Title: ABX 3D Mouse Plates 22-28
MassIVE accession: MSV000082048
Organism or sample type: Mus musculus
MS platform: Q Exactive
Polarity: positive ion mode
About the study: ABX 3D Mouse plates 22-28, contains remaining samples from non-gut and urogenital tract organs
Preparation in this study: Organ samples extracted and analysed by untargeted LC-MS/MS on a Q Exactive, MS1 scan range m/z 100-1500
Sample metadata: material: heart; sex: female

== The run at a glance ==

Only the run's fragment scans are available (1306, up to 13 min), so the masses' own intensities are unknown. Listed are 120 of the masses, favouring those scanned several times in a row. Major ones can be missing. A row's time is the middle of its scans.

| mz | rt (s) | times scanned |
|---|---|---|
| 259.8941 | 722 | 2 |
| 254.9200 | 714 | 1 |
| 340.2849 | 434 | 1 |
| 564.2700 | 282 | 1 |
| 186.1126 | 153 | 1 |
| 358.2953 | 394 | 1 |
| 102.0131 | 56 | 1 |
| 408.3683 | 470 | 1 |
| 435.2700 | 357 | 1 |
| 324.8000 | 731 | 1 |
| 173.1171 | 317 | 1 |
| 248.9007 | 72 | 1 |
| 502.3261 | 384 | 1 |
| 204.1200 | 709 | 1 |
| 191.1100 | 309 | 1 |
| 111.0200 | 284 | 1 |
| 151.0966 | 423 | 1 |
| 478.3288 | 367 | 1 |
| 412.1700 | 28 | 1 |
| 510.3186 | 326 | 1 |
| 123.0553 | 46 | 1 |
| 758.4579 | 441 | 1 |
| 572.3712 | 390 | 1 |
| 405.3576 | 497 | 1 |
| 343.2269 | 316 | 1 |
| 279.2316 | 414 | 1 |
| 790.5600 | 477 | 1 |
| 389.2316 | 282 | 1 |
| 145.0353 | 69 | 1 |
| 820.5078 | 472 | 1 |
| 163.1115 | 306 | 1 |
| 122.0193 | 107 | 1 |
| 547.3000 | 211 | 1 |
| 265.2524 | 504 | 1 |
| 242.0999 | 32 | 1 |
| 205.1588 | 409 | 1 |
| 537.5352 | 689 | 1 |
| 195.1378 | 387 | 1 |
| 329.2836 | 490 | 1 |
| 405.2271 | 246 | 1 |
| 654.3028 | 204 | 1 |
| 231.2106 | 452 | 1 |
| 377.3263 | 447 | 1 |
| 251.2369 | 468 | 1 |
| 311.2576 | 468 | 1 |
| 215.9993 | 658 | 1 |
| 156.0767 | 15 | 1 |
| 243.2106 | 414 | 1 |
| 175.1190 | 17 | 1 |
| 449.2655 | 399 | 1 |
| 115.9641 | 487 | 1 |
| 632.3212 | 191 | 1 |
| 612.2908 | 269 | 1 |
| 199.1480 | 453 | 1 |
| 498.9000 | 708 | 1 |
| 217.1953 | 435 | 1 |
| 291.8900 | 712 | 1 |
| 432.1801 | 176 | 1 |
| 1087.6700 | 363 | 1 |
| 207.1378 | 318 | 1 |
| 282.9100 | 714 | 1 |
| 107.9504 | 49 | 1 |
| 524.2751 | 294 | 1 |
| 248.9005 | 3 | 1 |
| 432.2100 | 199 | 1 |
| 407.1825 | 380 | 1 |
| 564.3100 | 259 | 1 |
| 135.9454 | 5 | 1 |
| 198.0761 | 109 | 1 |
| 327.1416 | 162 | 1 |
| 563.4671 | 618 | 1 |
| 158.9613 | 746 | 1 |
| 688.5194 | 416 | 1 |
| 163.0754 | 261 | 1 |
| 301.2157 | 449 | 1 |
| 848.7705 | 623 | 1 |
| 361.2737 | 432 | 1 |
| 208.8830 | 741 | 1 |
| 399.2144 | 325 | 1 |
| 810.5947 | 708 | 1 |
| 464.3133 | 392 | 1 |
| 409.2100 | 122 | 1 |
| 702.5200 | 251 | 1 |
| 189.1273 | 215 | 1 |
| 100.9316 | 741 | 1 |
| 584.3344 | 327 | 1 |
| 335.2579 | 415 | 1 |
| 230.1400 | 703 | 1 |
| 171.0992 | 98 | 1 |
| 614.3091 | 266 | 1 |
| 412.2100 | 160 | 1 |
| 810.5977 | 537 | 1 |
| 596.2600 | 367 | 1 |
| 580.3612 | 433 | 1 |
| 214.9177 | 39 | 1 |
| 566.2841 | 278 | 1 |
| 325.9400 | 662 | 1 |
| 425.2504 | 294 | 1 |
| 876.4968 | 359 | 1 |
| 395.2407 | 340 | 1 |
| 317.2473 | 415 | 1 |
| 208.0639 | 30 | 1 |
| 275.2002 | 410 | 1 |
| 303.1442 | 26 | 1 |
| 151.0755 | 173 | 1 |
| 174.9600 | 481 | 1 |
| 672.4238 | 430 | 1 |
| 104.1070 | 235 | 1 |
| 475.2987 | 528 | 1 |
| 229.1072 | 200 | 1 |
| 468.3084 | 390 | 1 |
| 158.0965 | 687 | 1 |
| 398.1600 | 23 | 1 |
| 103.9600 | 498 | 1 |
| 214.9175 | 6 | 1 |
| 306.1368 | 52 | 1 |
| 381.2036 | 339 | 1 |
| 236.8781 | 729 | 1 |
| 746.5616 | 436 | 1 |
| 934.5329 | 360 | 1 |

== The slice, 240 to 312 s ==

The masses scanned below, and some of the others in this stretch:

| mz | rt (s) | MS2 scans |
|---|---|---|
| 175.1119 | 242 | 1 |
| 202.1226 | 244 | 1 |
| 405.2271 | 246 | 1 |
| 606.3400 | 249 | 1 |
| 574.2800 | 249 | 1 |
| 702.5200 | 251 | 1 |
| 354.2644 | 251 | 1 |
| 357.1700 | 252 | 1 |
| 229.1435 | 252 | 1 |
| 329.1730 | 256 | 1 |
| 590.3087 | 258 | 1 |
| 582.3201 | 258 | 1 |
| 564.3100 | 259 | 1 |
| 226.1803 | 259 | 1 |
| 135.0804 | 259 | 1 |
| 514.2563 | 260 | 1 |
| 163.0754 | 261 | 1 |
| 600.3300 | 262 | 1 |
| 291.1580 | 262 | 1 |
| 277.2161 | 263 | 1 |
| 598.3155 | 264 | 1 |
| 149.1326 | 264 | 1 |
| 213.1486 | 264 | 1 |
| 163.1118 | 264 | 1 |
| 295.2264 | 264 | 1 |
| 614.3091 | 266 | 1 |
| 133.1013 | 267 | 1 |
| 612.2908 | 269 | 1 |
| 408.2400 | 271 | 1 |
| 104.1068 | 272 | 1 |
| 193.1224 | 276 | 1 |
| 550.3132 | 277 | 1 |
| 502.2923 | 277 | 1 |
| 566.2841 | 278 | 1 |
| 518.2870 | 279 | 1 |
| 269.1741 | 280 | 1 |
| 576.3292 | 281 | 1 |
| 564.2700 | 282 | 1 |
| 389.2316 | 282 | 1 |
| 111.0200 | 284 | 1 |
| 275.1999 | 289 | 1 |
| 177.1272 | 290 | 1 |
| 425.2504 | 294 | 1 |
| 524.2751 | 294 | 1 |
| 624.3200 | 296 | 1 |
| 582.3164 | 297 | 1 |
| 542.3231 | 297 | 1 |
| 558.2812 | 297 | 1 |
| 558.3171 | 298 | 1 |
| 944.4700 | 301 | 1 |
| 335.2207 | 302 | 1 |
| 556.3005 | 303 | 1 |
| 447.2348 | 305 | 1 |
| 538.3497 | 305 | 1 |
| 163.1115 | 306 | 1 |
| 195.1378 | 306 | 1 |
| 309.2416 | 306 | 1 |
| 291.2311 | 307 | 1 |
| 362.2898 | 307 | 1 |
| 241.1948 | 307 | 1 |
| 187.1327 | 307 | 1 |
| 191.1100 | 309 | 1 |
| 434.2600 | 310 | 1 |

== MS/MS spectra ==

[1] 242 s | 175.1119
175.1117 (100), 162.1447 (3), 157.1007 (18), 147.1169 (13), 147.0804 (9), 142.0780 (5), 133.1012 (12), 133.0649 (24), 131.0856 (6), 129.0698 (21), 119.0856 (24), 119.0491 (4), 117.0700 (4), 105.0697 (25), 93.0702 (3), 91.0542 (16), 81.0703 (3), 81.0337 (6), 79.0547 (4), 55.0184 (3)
The ion is C12H15O+.
Annotated peaks:
  175.1117 C12H15O+ precursor
  157.1007 C12H13+
  147.1169 C11H15+
  147.0804 C10H11O+
  142.0780 C11H10+•
  133.1012 C10H13+
  133.0649 C9H9O+
  131.0856 C10H11+
  129.0698 C10H9+
  119.0856 C9H11+
  119.0491 C8H7O+
  117.0700 C9H9+
  105.0697 C8H9+
  93.0702 C7H9+
  91.0542 C7H7+
  81.0703 C6H9+
  81.0337 C5H5O+
  79.0547 C6H7+
  55.0184 C3H3O+

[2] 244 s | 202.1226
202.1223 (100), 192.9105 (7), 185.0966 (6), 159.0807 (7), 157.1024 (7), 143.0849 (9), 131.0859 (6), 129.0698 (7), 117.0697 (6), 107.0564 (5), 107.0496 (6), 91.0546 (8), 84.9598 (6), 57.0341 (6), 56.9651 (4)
The ion is C13H16NO+.
Annotated peaks:
  202.1223 C13H16NO+ precursor
  185.0966 C13H13O+
  159.0807 C11H11O+
  143.0849 C11H11+
  131.0859 C10H11+
  129.0698 C10H9+
  117.0697 C9H9+
  107.0496 C7H7O+
  91.0546 C7H7+
  57.0341 C3H5O+

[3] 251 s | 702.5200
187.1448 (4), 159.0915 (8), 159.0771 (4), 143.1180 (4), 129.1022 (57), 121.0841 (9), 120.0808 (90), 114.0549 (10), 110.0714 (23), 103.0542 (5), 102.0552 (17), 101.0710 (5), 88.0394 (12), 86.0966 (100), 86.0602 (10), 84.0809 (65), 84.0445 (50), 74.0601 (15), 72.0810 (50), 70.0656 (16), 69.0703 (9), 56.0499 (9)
Ranked ion formulas (unconfirmed): C44H68N3O4+ 0.19. Low-mass fragments fit 159.0915 C10H11N2+, 129.1022 C6H13N2O+, 120.0808 C8H10N+, 114.0549 C5H8NO2+, 110.0714 C5H8N3+, 102.0552 C4H8NO2+, 88.0394 C3H6NO2+, 86.0966 C5H12N+, 86.0602 C4H8NO+, 84.0809 C5H10N+, 84.0445 C4H6NO+, 74.0601 C3H8NO+, 72.0810 C4H10N+, 70.0656 C4H8N+, 69.0703 C5H9+, 56.0499 C3H6N+. Commonly read as 120.0808 (phenylalanine immonium), 110.0714 (histidine immonium), 86.0966 (leucine or isoleucine immonium), though other structures fit.

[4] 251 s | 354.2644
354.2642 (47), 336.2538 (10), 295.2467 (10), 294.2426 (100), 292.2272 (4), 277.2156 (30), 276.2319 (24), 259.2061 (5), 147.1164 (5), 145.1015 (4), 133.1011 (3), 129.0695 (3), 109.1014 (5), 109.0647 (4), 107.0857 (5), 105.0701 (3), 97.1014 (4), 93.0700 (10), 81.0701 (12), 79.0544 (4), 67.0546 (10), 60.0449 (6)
The ion is C20H36NO4+.
Annotated peaks:
  354.2642 C20H36NO4+ precursor
  336.2538 C20H34NO3+
  294.2426 C18H32NO2+
  292.2272 C18H30NO2+
  277.2156 C18H29O2+
  276.2319 C18H30NO+
  259.2061 C18H27O+
  147.1164 C11H15+
  109.1014 C8H13+
  107.0857 C8H11+
  93.0700 C7H9+
  81.0701 C6H9+
  79.0544 C6H7+
  67.0546 C5H7+
  60.0449 C2H6NO+

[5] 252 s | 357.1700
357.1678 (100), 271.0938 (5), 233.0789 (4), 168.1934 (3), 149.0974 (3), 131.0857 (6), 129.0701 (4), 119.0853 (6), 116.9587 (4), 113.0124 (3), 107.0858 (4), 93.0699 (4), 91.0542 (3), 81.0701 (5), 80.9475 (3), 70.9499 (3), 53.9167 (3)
Tentative composition C21H25O5+.
Annotated peaks:
  357.1678 C21H25O5+ precursor
  131.0857 C10H11+
  129.0701 C10H9+
  119.0853 C9H11+
  107.0858 C8H11+
  93.0699 C7H9+
  91.0542 C7H7+
  81.0701 C6H9+
Ranked candidates for C21H24O5 [M+H]+:
  C=CCC1=C(O)C2=C(C(=O)C1=O)C1(C)CCCC(C)(COC=O)C1C=C2 (13%)
  C=CCC1=C(O)C2=C(C(=O)C1=O)C1(C)CCC(OC=O)C(C)(C)C1C=C2 (9%)
  deoxypseudopterolide, C=C(C)C1CCC2=CC(OC2=O)C(C(=C)C)c2cc(C(=O)OC)c(o2)C1 (4%)
  other (74%)

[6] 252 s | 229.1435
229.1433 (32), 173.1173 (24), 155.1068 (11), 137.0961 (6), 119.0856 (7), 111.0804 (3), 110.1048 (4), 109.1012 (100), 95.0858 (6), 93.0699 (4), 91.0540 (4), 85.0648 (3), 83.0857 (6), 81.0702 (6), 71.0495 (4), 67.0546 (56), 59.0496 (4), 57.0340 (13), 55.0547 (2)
Likely formula C12H20O4 ([M+H]+, ion C12H21O4+).
Annotated peaks:
  229.1433 C12H21O4+ precursor
  173.1173 C9H17O3+
  155.1068 C9H15O2+
  137.0961 C9H13O+
  119.0856 C9H11+
  109.1012 C8H13+
  95.0858 C7H11+
  91.0540 C7H7+
  83.0857 C6H11+
  81.0702 C6H9+
  67.0546 C5H7+
  57.0340 C3H5O+

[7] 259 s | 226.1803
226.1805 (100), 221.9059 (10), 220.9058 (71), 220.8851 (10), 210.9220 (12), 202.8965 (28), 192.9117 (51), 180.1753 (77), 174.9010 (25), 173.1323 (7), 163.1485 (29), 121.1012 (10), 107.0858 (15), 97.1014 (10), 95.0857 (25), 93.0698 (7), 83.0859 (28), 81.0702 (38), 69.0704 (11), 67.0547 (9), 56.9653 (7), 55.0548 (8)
The ion is C13H24NO2+.
Annotated peaks:
  226.1805 C13H24NO2+ precursor
  180.1753 C12H22N+
  173.1323 C13H17+
  163.1485 C12H19+
  121.1012 C9H13+
  107.0858 C8H11+
  97.1014 C7H13+
  95.0857 C7H11+
  93.0698 C7H9+
  83.0859 C6H11+
  81.0702 C6H9+
  69.0704 C5H9+
  67.0547 C5H7+
  55.0548 C4H7+

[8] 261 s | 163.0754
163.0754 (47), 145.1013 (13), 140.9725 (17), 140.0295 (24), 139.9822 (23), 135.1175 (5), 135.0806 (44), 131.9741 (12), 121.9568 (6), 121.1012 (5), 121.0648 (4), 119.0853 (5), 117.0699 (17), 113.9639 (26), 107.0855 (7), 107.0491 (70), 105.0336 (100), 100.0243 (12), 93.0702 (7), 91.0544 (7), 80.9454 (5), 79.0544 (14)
The ion is C10H11O2+.
Annotated peaks:
  163.0754 C10H11O2+ precursor
  135.0806 C9H11O+
  121.0648 C8H9O+
  119.0853 C9H11+
  117.0699 C9H9+
  107.0855 C8H11+
  107.0491 C7H7O+
  105.0336 C7H5O+
  93.0702 C7H9+
  91.0544 C7H7+
  79.0544 C6H7+
Ranked candidates for C10H10O2 [M+H]+:
  Allyl benzoate, C=CCOC(=O)c1ccccc1 (40%)
  1-phenylbutane-1,2-dione, CCC(=O)C(=O)c1ccccc1 (11%)
  other (49%)

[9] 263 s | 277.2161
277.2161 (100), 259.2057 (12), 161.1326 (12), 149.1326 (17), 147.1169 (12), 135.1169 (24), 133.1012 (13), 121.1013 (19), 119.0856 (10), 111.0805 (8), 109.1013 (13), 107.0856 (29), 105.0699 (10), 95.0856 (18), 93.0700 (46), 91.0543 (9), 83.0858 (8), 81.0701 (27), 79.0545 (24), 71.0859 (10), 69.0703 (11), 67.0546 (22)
The ion is C18H29O2+.
Annotated peaks:
  277.2161 C18H29O2+ precursor
  259.2057 C18H27O+
  161.1326 C12H17+
  149.1326 C11H17+
  147.1169 C11H15+
  135.1169 C10H15+
  133.1012 C10H13+
  121.1013 C9H13+
  119.0856 C9H11+
  111.0805 C7H11O+
  109.1013 C8H13+
  107.0856 C8H11+
  105.0699 C8H9+
  95.0856 C7H11+
  93.0700 C7H9+
  91.0543 C7H7+
  83.0858 C6H11+
  81.0701 C6H9+
  79.0545 C6H7+
  71.0859 C5H11+
  69.0703 C5H9+
  67.0546 C5H7+

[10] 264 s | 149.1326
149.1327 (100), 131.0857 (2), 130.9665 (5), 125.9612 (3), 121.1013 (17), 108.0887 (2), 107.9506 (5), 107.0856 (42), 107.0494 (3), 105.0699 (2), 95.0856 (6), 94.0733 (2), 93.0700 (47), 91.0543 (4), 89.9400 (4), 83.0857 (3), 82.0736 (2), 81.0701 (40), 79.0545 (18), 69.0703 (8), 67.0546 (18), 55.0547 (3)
The ion is C11H17+.
Annotated peaks:
  149.1327 C11H17+ precursor
  121.1013 C9H13+
  107.0856 C8H11+
  105.0699 C8H9+
  95.0856 C7H11+
  93.0700 C7H9+
  91.0543 C7H7+
  83.0857 C6H11+
  81.0701 C6H9+
  79.0545 C6H7+
  69.0703 C5H9+
  67.0546 C5H7+
  55.0547 C4H7+

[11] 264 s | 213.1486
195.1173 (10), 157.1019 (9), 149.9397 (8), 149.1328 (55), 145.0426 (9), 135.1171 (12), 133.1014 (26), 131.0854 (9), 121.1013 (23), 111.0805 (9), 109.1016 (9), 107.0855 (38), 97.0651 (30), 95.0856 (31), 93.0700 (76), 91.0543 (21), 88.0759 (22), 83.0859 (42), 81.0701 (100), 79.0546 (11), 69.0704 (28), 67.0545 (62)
The ion is C12H21O3+.
Annotated peaks:
  149.1328 C11H17+
  135.1171 C10H15+
  133.1014 C10H13+
  131.0854 C10H11+
  121.1013 C9H13+
  111.0805 C7H11O+
  109.1016 C8H13+
  107.0855 C8H11+
  97.0651 C6H9O+
  95.0856 C7H11+
  93.0700 C7H9+
  91.0543 C7H7+
  83.0859 C6H11+
  81.0701 C6H9+
  79.0546 C6H7+
  69.0704 C5H9+
  67.0545 C5H7+

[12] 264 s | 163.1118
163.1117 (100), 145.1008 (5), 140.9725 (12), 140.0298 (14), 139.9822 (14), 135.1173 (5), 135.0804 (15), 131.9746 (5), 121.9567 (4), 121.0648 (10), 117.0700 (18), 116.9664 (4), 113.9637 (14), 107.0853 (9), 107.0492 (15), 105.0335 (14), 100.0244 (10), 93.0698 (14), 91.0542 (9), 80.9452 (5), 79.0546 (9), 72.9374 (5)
Likely formula C11H14O ([M+H]+, ion C11H15O+).
Annotated peaks:
  163.1117 C11H15O+ precursor
  145.1008 C11H13+
  135.1173 C10H15+
  135.0804 C9H11O+
  121.0648 C8H9O+
  117.0700 C9H9+
  107.0853 C8H11+
  107.0492 C7H7O+
  105.0335 C7H5O+
  93.0698 C7H9+
  91.0542 C7H7+
  79.0546 C6H7+
Ranked candidates for C11H14O [M+H]+:
  CC1=CC2=CC(=O)CCC2CC1 (47%)
  2-ethenyl-3-[(1R,5S)-5-ethenylcyclopent-2-en-1-yl]oxirane, C=CC1CC=CC1C1OC1C=C (9%)
  6-methyltricyclo[4.4.0.01,5]dec-2-en-4-one, CC12CCCCC13C=CC(=O)C23 (8%)
  other (36%)

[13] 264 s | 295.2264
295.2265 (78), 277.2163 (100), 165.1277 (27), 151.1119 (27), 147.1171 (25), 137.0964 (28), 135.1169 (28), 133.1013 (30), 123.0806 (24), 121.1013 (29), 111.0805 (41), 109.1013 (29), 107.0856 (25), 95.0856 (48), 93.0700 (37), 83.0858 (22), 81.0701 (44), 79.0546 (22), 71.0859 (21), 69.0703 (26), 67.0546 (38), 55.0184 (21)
The ion is C18H31O3+.
Annotated peaks:
  295.2265 C18H31O3+ precursor
  277.2163 C18H29O2+
  165.1277 C11H17O+
  151.1119 C10H15O+
  147.1171 C11H15+
  137.0964 C9H13O+
  135.1169 C10H15+
  133.1013 C10H13+
  123.0806 C8H11O+
  121.1013 C9H13+
  111.0805 C7H11O+
  109.1013 C8H13+
  107.0856 C8H11+
  95.0856 C7H11+
  93.0700 C7H9+
  83.0858 C6H11+
  81.0701 C6H9+
  79.0546 C6H7+
  71.0859 C5H11+
  69.0703 C5H9+
  67.0546 C5H7+
  55.0184 C3H3O+

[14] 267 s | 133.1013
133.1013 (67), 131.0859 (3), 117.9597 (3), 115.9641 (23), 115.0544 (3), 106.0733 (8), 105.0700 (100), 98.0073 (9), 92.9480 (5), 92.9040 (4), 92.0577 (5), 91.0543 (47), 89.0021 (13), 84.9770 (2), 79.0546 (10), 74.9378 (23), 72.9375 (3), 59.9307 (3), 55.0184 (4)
The ion is C10H13+. Possibly formed in the source.
Annotated peaks:
  133.1013 C10H13+ precursor
  105.0700 C8H9+
  91.0543 C7H7+
  79.0546 C6H7+

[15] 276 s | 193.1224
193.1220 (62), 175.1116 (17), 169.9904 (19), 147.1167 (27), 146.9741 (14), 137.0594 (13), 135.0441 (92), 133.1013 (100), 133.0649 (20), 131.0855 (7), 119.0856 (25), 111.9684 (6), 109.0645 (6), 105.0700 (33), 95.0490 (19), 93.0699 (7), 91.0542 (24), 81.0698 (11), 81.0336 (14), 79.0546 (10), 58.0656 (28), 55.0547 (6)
The ion is C12H17O2+.
Annotated peaks:
  193.1220 C12H17O2+ precursor
  175.1116 C12H15O+
  147.1167 C11H15+
  137.0594 C8H9O2+
  135.0441 C8H7O2+
  133.1013 C10H13+
  133.0649 C9H9O+
  131.0855 C10H11+
  119.0856 C9H11+
  109.0645 C7H9O+
  105.0700 C8H9+
  95.0490 C6H7O+
  93.0699 C7H9+
  91.0542 C7H7+
  81.0698 C6H9+
  81.0336 C5H5O+
  79.0546 C6H7+
  55.0547 C4H7+

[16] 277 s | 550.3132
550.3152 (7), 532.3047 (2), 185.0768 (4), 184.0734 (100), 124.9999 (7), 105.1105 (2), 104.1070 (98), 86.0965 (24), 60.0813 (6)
The ion is C26H49NO9P+.
Annotated peaks:
  550.3152 C26H49NO9P+ precursor
  184.0734 C5H15NO4P+
  124.9999 C2H6O4P+
  104.1070 C5H14NO+
  86.0965 C5H12N+
  60.0813 C3H10N+

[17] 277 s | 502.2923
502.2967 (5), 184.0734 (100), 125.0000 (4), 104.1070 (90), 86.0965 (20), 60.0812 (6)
Lipid: LPC 17:4 (C25H44NO7P, [M+H]+). The chain is known only by its carbons and double bonds.
Annotated peaks:
  502.2967 C25H45NO7P+ precursor
  184.0734 C5H15NO4P+
  104.1070 C5H14NO+
  86.0965 C5H12N+
  60.0812 C3H10N+

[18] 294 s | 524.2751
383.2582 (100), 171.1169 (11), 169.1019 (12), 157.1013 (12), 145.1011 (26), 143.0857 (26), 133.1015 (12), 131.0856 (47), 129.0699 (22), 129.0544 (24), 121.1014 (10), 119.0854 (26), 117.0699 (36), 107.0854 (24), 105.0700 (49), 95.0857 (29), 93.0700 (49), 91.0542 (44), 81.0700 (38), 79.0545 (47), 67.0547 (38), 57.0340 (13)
Formula C27H42NO7P ([M+H]+), rings plus double bonds: 8. No structure assigned.
Annotated peaks:
  383.2582 C25H35O3+
  171.1169 C13H15+
  169.1019 C13H13+
  157.1013 C12H13+
  145.1011 C11H13+
  143.0857 C11H11+
  133.1015 C10H13+
  131.0856 C10H11+
  129.0699 C10H9+
  129.0544 C6H9O3+
  121.1014 C9H13+
  119.0854 C9H11+
  117.0699 C9H9+
  107.0854 C8H11+
  105.0700 C8H9+
  95.0857 C7H11+
  93.0700 C7H9+
  91.0542 C7H7+
  81.0700 C6H9+
  79.0545 C6H7+
  67.0547 C5H7+
  57.0340 C3H5O+

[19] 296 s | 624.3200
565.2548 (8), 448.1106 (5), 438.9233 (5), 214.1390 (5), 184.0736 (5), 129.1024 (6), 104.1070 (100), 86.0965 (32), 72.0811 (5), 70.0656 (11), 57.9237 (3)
Ranked ion formulas (unconfirmed): C32H50NO9S+ 0.12. Low-mass fragments fit 129.1024 C6H13N2O+, 104.1070 C5H14NO+, 86.0965 C5H12N+, 70.0656 C4H8N+. Commonly read as 104.1070 (choline), though other structures fit.

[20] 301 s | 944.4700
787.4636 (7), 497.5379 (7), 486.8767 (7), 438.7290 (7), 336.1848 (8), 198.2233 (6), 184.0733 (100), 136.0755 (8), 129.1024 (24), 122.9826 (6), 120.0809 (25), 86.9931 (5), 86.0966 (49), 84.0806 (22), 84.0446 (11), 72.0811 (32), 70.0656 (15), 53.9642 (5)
Low-mass fragments fit 136.0755 C8H10NO+, 129.1024 C6H13N2O+, 120.0809 C8H10N+, 86.0966 C5H12N+, 84.0806 C5H10N+, 84.0446 C4H6NO+, 72.0811 C4H10N+, 70.0656 C4H8N+. Commonly read as 120.0809 (phenylalanine immonium), 84.0806 (lysine or pipecolate immonium), though other structures fit.

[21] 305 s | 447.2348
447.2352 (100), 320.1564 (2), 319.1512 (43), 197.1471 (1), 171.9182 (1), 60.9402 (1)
The ion is C23H36NaO7+.
Annotated peaks:
  447.2352 C23H36NaO7+ precursor
  319.1512 C16H24NaO5+

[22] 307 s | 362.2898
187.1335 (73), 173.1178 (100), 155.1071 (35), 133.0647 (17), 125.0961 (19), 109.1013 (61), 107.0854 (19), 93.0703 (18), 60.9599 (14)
The ion is C19H40NO5+.
Annotated peaks:
  187.1335 C10H19O3+
  173.1178 C9H17O3+
  155.1071 C9H15O2+
  133.0647 C9H9O+
  125.0961 C8H13O+
  109.1013 C8H13+
  107.0854 C8H11+
  93.0703 C7H9+

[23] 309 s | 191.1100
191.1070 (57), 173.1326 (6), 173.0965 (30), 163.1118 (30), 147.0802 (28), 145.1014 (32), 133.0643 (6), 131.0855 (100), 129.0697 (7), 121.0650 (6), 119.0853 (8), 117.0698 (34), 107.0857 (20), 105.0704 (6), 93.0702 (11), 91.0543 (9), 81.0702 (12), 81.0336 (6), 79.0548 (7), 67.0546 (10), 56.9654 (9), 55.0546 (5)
Low-mass fragments fit 55.0546 C4H7+.

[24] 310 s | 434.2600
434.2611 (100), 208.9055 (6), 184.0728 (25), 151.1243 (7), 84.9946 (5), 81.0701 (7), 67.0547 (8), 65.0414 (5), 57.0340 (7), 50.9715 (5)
Low-mass fragments fit 81.0701 C6H9+, 67.0547 C5H7+, 57.0340 C3H5O+.

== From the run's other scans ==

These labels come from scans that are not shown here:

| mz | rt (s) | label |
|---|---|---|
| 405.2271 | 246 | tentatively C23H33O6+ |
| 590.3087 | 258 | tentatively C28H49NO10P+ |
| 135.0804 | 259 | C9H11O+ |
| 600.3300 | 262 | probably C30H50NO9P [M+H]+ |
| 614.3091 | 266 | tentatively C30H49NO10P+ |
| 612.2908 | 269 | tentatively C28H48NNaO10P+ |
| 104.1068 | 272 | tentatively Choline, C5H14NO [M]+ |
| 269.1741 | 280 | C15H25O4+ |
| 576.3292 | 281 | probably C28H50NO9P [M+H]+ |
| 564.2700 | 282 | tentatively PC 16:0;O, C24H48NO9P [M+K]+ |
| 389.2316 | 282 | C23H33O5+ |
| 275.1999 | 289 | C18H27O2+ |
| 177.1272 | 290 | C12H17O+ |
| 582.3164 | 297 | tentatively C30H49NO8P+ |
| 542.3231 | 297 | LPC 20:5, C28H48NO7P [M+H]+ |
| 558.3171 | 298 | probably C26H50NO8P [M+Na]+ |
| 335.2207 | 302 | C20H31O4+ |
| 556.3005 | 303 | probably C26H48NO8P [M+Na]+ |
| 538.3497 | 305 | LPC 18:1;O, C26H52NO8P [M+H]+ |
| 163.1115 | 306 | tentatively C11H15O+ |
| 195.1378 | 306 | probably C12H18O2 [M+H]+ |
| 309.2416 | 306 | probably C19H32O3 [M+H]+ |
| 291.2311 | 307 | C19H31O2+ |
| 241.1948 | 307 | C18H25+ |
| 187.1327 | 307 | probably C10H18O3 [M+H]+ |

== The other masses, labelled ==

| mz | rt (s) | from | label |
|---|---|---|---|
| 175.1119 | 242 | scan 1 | C12H15O+ |
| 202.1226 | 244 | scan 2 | C13H16NO+ |
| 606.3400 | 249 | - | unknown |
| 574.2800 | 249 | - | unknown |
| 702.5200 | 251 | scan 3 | unknown |
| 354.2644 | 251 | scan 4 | C20H36NO4+ |
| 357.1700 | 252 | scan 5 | tentatively C21H25O5+ |
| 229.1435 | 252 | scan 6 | probably C12H20O4 [M+H]+ |
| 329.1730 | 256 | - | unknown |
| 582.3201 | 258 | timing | probably [M+H-H2O]+ of the molecule that gives 600.3300 (C30H50NO9P) |
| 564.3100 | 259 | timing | probably [M+H-2H2O]+ of the molecule that gives 600.3300 (C30H50NO9P) |
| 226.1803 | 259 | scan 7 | C13H24NO2+ |
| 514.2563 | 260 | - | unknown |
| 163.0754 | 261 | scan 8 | C10H11O2+ |
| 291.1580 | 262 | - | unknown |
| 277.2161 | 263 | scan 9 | C18H29O2+ |
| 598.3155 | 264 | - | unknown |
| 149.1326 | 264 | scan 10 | C11H17+ |
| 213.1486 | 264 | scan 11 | C12H21O3+ |
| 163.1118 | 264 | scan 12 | probably C11H14O [M+H]+ |
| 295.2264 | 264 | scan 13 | C18H31O3+ |
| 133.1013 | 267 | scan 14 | probably C10H13+ |
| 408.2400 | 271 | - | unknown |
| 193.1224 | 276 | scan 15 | C12H17O2+ |
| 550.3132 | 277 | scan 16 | C26H49NO9P+ |
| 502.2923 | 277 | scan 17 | LPC 17:4, C25H44NO7P [M+H]+ |
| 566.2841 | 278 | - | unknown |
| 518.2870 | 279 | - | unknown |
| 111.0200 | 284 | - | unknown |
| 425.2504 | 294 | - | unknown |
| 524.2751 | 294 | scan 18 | probably C27H42NO7P [M+H]+ |
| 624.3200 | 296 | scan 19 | unknown |
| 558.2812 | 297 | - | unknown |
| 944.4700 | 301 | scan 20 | unknown |
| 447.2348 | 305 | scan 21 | C23H36NaO7+ |
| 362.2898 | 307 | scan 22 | C19H40NO5+ |
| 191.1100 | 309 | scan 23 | unknown |
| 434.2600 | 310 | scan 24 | unknown |

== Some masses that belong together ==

- At 262 s, 3 masses probably come from one molecule, C30H50NO9P: 600.3300 [M+H]+, 582.3201 [M+H-H2O]+ and 564.3100 [M+H-2H2O]+.